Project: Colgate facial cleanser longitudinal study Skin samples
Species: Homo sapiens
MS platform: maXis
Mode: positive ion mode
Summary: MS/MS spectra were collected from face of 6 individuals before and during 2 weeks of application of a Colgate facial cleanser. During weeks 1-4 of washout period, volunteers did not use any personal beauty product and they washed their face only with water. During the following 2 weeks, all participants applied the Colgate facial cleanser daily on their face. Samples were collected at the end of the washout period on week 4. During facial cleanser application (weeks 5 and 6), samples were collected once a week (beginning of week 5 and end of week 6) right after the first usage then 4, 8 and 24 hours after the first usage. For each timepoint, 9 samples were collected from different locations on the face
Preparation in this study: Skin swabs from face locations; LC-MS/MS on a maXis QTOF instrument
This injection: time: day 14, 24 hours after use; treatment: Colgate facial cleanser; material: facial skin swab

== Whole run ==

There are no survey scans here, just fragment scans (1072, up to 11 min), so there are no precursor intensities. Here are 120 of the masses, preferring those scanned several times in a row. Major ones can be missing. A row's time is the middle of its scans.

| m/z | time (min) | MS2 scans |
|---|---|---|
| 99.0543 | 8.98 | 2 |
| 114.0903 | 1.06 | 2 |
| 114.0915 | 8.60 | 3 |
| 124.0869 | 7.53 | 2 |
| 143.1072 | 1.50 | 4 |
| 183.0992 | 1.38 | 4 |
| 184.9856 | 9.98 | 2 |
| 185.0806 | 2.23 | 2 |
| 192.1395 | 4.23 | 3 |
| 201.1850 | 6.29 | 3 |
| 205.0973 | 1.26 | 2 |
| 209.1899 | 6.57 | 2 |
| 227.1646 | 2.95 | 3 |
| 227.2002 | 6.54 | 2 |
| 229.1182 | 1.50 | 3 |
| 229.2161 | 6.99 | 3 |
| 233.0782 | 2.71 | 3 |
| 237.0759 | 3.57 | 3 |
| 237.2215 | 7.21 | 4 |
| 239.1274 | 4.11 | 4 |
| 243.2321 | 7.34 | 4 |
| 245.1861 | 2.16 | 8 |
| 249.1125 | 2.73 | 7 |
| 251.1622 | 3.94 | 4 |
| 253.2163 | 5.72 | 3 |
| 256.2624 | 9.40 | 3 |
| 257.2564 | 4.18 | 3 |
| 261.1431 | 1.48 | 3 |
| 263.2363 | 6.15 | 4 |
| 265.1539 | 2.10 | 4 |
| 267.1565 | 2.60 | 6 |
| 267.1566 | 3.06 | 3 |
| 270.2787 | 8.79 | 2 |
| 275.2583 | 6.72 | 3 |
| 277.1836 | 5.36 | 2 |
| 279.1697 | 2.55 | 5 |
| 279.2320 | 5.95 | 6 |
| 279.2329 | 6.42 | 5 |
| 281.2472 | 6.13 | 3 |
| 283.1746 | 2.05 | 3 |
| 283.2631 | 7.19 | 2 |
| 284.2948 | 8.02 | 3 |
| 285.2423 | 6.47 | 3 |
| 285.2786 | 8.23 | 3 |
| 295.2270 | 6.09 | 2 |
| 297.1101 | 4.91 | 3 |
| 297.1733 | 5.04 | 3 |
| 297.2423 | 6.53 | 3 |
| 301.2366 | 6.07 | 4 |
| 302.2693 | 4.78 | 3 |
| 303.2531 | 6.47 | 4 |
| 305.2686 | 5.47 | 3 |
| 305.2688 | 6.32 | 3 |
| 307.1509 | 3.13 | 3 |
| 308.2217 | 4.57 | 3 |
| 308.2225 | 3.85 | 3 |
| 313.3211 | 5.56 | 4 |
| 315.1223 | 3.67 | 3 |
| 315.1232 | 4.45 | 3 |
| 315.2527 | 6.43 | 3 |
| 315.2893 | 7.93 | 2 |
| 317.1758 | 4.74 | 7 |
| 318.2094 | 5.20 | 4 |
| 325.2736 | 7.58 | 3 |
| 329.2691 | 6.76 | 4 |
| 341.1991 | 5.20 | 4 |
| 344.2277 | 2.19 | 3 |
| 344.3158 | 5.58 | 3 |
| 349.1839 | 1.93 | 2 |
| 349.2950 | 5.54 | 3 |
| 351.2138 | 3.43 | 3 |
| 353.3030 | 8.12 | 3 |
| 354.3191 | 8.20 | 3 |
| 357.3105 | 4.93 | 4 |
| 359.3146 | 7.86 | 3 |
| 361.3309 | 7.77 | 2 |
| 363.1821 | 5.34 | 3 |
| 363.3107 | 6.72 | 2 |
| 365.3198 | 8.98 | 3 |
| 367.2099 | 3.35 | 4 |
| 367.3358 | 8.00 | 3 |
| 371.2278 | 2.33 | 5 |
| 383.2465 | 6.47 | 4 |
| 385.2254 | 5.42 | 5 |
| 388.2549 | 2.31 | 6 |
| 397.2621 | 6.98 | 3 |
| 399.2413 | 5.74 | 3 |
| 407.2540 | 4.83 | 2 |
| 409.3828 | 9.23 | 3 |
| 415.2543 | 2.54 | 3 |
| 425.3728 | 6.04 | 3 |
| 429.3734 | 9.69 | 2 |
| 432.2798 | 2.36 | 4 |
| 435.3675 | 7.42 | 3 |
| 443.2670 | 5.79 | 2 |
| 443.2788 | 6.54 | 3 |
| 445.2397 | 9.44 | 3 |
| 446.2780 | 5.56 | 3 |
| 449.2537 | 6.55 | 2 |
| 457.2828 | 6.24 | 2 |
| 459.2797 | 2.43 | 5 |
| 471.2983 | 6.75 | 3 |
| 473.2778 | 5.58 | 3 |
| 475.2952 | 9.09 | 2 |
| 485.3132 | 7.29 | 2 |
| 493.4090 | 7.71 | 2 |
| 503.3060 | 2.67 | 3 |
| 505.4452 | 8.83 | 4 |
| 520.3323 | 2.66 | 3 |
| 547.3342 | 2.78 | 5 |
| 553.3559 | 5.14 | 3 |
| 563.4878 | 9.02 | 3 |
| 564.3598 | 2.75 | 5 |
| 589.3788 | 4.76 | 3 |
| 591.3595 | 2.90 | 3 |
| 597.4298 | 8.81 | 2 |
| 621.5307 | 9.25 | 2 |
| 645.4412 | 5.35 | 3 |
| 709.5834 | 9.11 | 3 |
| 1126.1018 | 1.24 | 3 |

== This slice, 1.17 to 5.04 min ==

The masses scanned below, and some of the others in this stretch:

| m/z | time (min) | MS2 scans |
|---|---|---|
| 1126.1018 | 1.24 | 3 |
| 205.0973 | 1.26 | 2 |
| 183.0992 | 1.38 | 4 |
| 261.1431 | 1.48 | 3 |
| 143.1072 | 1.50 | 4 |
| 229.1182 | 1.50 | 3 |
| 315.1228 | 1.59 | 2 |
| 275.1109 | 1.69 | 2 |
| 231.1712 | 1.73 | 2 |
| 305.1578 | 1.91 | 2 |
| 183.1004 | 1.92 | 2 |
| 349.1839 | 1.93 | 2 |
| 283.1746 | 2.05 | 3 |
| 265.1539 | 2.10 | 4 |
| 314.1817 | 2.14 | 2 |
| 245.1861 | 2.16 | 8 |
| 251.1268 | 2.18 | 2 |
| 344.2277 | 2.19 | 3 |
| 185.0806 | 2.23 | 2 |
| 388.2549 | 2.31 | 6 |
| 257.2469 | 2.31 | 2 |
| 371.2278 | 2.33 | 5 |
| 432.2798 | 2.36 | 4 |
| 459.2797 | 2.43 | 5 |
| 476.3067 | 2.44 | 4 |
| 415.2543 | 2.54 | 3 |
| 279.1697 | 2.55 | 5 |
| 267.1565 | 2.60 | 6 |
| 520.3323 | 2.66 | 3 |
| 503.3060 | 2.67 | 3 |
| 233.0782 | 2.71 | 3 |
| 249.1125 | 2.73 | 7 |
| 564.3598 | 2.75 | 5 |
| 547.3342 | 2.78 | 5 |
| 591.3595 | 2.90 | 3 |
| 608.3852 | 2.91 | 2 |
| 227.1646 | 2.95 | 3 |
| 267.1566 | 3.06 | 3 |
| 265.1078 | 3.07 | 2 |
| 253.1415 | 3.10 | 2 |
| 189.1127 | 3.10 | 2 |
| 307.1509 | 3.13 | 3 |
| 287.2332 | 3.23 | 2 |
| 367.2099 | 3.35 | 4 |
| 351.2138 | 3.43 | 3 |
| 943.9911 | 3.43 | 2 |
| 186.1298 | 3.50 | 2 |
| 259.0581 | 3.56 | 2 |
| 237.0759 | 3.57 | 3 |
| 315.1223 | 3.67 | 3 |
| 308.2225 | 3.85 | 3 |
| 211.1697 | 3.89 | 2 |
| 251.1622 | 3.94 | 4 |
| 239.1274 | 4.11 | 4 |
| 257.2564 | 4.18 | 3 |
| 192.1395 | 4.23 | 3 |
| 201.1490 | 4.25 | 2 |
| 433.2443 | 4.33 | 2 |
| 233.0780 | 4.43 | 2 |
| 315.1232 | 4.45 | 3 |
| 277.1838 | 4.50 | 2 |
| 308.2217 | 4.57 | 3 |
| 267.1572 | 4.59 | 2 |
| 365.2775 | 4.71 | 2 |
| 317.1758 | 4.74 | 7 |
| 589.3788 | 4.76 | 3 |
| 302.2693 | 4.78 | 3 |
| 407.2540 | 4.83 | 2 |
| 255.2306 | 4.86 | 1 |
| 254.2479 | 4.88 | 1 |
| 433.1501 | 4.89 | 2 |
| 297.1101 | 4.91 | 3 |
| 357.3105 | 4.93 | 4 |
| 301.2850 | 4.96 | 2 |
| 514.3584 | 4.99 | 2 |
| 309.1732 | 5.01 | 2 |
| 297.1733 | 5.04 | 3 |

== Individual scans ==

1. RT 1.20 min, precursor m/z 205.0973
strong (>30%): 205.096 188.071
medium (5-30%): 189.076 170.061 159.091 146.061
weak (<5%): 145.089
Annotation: Ion formula C11H13N2O2+; adduct and structure open. Estimated probability 1.00. Likely class: Indoles and derivatives.

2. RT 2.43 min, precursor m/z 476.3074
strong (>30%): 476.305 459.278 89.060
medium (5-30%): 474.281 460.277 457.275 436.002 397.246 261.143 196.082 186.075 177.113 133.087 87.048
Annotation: [M+NH4]+ of C20H42O11, probably decaethylene glycol, OCCOCCOCCOCCOCCOCCOCCOCCOCCOCCO. Estimated probability 0.86.
Structure candidates for C20H42O11 [M+NH4]+, most likely first:
- decaethylene glycol, OCCOCCOCCOCCOCCOCCOCCOCCOCCOCCO, p=0.86
- other, p=0.14

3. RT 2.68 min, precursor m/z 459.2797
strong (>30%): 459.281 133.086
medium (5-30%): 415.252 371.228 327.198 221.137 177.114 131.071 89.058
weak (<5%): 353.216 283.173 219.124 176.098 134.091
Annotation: This mass peaks at the same time as that of scan 2, and the two masses fit one molecule, C20H42O11, as [M+NH4]+ there and [M+H]+ here. That would make the ion C20H43O11+.

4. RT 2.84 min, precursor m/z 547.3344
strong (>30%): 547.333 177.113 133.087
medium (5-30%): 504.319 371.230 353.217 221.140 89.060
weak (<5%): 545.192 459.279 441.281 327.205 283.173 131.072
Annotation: Ion formula C24H51O13+; adduct and structure open. Estimated probability 0.99. Likely class: Organooxygen compounds.

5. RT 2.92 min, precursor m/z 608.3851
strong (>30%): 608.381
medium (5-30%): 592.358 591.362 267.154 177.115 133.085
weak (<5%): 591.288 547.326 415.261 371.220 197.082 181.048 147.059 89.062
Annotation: Ion formula C26H58NO14+; adduct and structure open. Estimated probability 0.97. Likely class: Organooxygen compounds.

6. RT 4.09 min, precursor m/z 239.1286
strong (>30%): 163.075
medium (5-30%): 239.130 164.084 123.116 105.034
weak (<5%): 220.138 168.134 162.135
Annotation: Likely formula C13H18O4 ([M+H]+, ion C13H19O4+). Estimated probability 0.98. Likely class: Benzene and substituted derivatives.

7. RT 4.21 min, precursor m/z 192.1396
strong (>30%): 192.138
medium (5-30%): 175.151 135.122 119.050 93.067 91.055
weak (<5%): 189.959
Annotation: Ion formula C12H18NO+; adduct and structure open. Estimated probability 0.92.

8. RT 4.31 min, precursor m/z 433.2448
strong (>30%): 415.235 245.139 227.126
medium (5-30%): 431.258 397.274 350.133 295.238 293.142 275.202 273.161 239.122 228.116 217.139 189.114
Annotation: Ion formula C21H37O9+; adduct and structure open. This scan alone may not settle the call. Much of the strong signal is not assigned to this ion.

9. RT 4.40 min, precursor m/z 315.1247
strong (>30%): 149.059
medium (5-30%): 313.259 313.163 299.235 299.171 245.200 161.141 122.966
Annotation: Ion formula probably C18H19O5+. This scan alone may not settle the call. Much of the strong signal is not assigned to this ion.

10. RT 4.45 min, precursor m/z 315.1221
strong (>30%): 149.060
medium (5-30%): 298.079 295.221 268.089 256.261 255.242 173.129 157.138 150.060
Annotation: Ion formula probably C18H19O5+. Estimated probability 0.60.
Structure candidates for C18H18O5 [M+H]+, most likely first:
- Diethylene glycol dibenzoate, O=C(OCCOCCOC(=O)c1ccccc1)c1ccccc1, p=0.14
- other, p=0.86

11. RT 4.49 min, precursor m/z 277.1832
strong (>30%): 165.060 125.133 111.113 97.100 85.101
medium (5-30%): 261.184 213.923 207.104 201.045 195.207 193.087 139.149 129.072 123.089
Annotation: Ion formula probably C14H29O3S+.

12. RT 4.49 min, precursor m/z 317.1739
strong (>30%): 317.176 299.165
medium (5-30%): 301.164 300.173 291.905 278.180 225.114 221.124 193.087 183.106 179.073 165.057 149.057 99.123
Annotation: Ion formula probably C19H25O4+.

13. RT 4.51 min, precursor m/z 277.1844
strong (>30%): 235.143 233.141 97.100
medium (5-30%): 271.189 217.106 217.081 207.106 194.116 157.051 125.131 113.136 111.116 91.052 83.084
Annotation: Ion formula probably C14H29O3S+. This scan alone may not settle the call. Much of the strong signal is not assigned to this ion.

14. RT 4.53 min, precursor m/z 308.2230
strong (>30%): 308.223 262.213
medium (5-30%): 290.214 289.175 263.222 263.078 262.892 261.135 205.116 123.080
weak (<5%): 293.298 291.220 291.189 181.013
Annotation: Likely formula C18H29NO3 ([M+H]+, ion C18H30NO3+).

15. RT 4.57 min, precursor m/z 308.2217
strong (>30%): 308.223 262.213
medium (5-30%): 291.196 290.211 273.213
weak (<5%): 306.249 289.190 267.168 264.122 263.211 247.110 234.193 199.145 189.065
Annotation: Assigned product ions: 291.196 C18H27O3+, 290.211 C18H28NO2+. Ion formula probably C18H30NO3+.

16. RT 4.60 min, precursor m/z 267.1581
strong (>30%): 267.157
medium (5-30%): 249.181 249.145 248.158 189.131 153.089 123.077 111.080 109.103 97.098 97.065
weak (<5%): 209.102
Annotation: Fragment formulas: 111.080 C7H11O+, 97.065 C6H9O+. Ion formula probably C15H23O4+.

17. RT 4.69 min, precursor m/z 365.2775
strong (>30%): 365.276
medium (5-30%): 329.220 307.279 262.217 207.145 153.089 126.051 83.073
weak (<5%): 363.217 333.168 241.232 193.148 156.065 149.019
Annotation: Ion formula C19H38N2NaO3+; adduct and structure open. This scan alone may not settle the call.

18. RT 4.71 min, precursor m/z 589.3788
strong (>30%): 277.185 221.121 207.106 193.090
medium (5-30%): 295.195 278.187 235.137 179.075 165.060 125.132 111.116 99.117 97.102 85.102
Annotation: Ion formula C28H61O8S2+; adduct and structure open. Estimated probability 0.96.

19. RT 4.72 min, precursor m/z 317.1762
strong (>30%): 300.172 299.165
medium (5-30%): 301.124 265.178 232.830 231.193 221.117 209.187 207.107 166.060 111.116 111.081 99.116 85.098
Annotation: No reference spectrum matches. Tentative formulas, best first: C19H25O4+, score 0.69. Top candidate: [M+H]+ of C19H24O4. If C19H25O4+: fragments: 299.165 C19H23O3+, 221.117 C13H17O3+, 111.081 C7H11O+. Neutral losses: H2O to 299.165.

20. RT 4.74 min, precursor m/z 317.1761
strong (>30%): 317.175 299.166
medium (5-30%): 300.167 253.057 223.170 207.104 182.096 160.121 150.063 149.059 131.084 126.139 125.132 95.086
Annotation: Ion formula probably C19H25O4+. This scan alone may not settle the call. Estimated probability 0.86.
Structure candidates for C19H24O4 [M+H]+, most likely first:
- C=C(C)C1CC(C)=CC1c1c(O)cc(CCC)c(C(=O)O)c1O, p=0.21
- other, p=0.79

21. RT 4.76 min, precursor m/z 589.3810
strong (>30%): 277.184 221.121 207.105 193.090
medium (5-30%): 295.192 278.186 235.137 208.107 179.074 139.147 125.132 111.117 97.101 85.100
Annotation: Ion formula C28H61O8S2+; adduct and structure open. Estimated probability 0.96.

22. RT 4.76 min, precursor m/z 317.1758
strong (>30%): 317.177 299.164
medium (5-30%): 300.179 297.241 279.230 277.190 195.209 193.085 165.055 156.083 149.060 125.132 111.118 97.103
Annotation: Ion formula probably C19H25O4+. This scan alone may not settle the call. Estimated probability 0.85.

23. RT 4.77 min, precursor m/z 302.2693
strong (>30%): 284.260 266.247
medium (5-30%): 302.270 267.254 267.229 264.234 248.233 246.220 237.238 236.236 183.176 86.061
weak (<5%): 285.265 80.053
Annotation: Tentatively the lipid SPB 17:1;O3 (C17H35NO3, [M+H]+). Estimated probability 0.65.

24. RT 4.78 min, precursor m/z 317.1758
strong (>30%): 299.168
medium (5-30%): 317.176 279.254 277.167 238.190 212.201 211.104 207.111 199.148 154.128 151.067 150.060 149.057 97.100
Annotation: Ion formula C19H25O4+; adduct and structure open. This scan alone may not settle the call.

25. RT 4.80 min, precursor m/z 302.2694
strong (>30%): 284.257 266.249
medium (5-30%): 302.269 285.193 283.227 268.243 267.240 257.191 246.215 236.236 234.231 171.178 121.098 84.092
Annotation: Fragment formulas: 284.257 C17H34NO2+, 266.249 C17H32NO+, 236.236 C16H30N+. Likely formula C17H35NO3 ([M+H]+, ion C17H36NO3+). Estimated probability 0.80.
Structure candidates for C17H35NO3 [M+H]+, most likely first:
- 2-dodecyl-5-(hydroxymethyl)pyrrolidine-3,4-diol, CCCCCCCCCCCCC1NC(CO)C(O)C1O, p=0.13
- 2-(hydroxymethyl)-6-undecylpiperidine-3,4-diol, CCCCCCCCCCCC1CC(O)C(O)C(CO)N1, p=0.12
- 5-dodecoxypiperidine-3,4-diol, CCCCCCCCCCCCOC1CNCC(O)C1O, p=0.06
- other, p=0.69

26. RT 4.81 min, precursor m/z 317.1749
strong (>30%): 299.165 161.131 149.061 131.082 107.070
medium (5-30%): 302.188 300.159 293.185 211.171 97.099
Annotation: Assigned ions: 299.165 C19H23O3+, 149.061 C9H9O2+. Ion formula probably C19H25O4+. Estimated probability 0.78.
Structure candidates for C19H24O4 [M+H]+, most likely first:
- COC(=O)c1ccc(C2OC(C)(C)C3CC(=O)C(C)C2C3)cc1, p=0.26
- C=C1CCCC=Cc2cc(O)c(O)cc2C(=O)OC(C)CCC1, p=0.03
- other, p=0.71

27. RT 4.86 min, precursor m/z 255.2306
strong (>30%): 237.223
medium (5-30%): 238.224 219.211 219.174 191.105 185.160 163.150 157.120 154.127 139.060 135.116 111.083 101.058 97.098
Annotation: Likely formula C16H30O2 ([M+H]+, ion C16H31O2+).

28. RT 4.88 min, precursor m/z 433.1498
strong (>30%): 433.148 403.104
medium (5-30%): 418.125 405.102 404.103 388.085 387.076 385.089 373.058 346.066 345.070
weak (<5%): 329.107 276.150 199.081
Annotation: Likely formula C22H24O9 ([M+H]+, ion C22H25O9+). Estimated probability 0.90. Likely class: Flavonoids.

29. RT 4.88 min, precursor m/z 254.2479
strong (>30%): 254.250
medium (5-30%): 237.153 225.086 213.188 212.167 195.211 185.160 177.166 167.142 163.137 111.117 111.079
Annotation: Ion formula probably C16H32NO+. Possibly formed in the source.

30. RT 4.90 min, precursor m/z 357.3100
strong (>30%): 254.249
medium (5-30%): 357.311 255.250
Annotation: Ion formula probably C20H41N2O3+. Estimated probability 0.80.
Structure candidates for C20H40N2O3 [M+H]+, most likely first:
- carboxymethyl-dimethyl-[3-(tridecanoylamino)propyl]azanium, CCCCCCCCCCCCC(=O)NCCC[N+](C)(C)CC(=O)[O-], p=0.50
- other, p=0.50

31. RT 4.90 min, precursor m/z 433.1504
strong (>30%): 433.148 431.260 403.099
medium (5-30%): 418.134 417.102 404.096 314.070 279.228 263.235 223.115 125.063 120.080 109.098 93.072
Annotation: Ion formula C22H25O9+; adduct and structure open. This scan alone may not settle the call.

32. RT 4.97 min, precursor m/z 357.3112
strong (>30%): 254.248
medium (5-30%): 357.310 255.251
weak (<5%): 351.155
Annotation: Tentatively carboxymethyl-dimethyl-[3-(tridecanoylamino)propyl]azanium, CCCCCCCCCCCCC(=O)NCCC[N+](C)(C)CC(=O)[O-] or a related isomer (C20H40N2O3, [M+H]+). Estimated probability 0.63.

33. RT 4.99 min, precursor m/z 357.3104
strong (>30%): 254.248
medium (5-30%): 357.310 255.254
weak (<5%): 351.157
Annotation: Ion formula probably C20H41N2O3+. Estimated probability 0.80.
Structure candidates for C20H40N2O3 [M+H]+, most likely first:
- carboxymethyl-dimethyl-[3-(tridecanoylamino)propyl]azanium, CCCCCCCCCCCCC(=O)NCCC[N+](C)(C)CC(=O)[O-], p=0.50
- other, p=0.50

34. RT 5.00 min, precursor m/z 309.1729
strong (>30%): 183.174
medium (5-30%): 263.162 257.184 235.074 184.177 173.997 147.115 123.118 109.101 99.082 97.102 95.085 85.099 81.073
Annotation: Likely formula C14H28O5S ([M+H]+, ion C14H29O5S+). This scan alone may not settle the call. Estimated probability 0.74.
Structure candidates for C14H28O5S [M+H]+, most likely first:
- 2-dodecanoyloxyethanesulfonic acid, CCCCCCCCCCCC(=O)OCCS(=O)(=O)O, p=0.26
- other, p=0.74

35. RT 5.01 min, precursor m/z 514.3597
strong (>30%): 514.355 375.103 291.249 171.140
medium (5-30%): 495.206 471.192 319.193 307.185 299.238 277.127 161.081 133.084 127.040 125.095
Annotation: Ion formula C24H52NO10+; adduct and structure open. This scan alone may not settle the call. Much of the strong signal is not assigned to this ion.

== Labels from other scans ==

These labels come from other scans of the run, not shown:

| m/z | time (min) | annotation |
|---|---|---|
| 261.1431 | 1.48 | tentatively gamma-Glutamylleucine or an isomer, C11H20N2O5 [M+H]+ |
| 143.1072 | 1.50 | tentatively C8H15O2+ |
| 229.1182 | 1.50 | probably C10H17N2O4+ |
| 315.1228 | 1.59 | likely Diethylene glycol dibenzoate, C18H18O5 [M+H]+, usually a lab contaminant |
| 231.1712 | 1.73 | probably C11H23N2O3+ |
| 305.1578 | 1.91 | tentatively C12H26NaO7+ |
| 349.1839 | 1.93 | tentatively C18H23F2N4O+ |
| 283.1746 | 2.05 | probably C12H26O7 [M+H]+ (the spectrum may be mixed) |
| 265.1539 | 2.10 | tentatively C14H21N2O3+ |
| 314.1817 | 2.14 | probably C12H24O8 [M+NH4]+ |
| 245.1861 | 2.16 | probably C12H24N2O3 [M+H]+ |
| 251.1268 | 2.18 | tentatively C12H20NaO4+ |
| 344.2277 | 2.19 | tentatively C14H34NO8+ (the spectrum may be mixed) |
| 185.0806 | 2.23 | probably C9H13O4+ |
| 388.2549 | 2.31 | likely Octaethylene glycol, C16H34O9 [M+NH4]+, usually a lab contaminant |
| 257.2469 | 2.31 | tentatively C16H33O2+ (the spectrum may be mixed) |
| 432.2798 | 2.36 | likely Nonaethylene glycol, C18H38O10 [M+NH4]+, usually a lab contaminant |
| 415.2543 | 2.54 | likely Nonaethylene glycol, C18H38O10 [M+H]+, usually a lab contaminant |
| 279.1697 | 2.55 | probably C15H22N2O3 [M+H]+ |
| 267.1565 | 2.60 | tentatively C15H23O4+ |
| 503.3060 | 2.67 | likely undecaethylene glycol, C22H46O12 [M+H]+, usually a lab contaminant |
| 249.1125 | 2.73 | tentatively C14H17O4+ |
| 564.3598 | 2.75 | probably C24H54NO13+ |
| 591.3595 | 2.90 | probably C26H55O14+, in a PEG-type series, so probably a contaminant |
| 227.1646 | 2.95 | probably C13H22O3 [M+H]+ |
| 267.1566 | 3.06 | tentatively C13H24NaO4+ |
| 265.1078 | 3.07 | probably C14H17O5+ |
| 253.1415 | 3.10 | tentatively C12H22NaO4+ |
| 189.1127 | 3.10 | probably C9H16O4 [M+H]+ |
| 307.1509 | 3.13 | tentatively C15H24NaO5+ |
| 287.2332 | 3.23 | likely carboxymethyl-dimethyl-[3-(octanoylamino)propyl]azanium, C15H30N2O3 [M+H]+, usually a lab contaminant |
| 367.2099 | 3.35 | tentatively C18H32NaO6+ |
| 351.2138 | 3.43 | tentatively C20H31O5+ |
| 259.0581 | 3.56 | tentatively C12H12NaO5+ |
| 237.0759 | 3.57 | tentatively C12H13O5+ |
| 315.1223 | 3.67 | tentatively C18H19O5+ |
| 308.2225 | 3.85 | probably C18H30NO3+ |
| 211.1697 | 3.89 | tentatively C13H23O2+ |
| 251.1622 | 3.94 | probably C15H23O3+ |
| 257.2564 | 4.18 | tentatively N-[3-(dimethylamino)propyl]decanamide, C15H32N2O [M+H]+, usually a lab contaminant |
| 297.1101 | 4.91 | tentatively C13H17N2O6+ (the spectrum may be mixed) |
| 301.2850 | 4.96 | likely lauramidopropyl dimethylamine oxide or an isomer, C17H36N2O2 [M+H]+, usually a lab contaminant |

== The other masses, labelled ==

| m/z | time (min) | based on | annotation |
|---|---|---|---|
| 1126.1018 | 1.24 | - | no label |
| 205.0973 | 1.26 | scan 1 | C11H13N2O2+ |
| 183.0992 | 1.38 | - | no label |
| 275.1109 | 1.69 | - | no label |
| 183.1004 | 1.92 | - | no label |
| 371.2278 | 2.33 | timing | probably [M+H]+ of the molecule that gives 388.2549 (likely Octaethylene glycol), usually a lab contaminant |
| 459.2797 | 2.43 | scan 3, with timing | probably [M+H]+ of the molecule that gives 476.3067 (likely decaethylene glycol), usually a lab contaminant |
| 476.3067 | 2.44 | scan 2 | likely decaethylene glycol, C20H42O11 [M+NH4]+, usually a lab contaminant |
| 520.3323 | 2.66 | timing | probably [M+NH4]+ of the molecule that gives 503.3060 (likely undecaethylene glycol), usually a lab contaminant |
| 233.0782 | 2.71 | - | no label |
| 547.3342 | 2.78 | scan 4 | C24H51O13+, in a PEG-type series, so probably a contaminant |
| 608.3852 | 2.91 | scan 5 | C26H58NO14+ |
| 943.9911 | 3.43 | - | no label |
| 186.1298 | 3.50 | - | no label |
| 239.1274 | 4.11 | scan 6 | probably C13H18O4 [M+H]+ |
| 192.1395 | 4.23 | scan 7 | C12H18NO+ |
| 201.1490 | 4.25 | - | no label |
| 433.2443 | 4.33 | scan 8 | probably C21H37O9+ (the spectrum may be mixed) |
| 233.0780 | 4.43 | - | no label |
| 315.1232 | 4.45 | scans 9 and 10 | tentatively C18H19O5+ (the spectrum may be mixed) |
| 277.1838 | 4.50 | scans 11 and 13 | tentatively C14H29O3S+ |
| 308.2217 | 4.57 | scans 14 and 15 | probably C18H29NO3 [M+H]+ |
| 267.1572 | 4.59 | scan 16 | tentatively C15H23O4+ |
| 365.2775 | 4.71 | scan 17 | probably C19H38N2NaO3+ |
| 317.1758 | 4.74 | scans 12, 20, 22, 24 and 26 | tentatively C19H25O4+ |
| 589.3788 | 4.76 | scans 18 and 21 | C28H61O8S2+ |
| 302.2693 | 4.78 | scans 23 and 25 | tentatively SPB 17:1;O3, C17H35NO3 [M+H]+ |
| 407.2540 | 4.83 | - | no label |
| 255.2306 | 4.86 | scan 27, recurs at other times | probably C16H30O2 [M+H]+ (perhaps background, or a peak's tail) |
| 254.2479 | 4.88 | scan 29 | tentatively C16H32NO+ |
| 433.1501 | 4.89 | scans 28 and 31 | probably C22H24O9 [M+H]+ |
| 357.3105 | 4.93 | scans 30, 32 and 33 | tentatively carboxymethyl-dimethyl-[3-(tridecanoylamino)propyl]azanium or an isomer, C20H40N2O3 [M+H]+, usually a lab contaminant |
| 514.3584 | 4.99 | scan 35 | probably C24H52NO10+ (the spectrum may be mixed) |
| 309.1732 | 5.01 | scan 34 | probably C14H28O5S [M+H]+ |
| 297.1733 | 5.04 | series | likely a PEG-type polymer or detergent, in a series 44.026 Da apart in neutral mass |

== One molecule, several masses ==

- At 2.31 min, 2 masses probably come from one molecule, likely Octaethylene glycol (C16H34O9), usually a lab contaminant: 388.2549 [M+NH4]+ and 371.2278 [M+H]+.
- At 2.44 min, 2 masses probably come from one molecule, likely decaethylene glycol (C20H42O11), usually a lab contaminant: 476.3067 [M+NH4]+ and 459.2797 [M+H]+.
- At 2.67 min, 2 masses probably come from one molecule, likely undecaethylene glycol (C22H46O12), usually a lab contaminant: 503.3060 [M+H]+ and 520.3323 [M+NH4]+.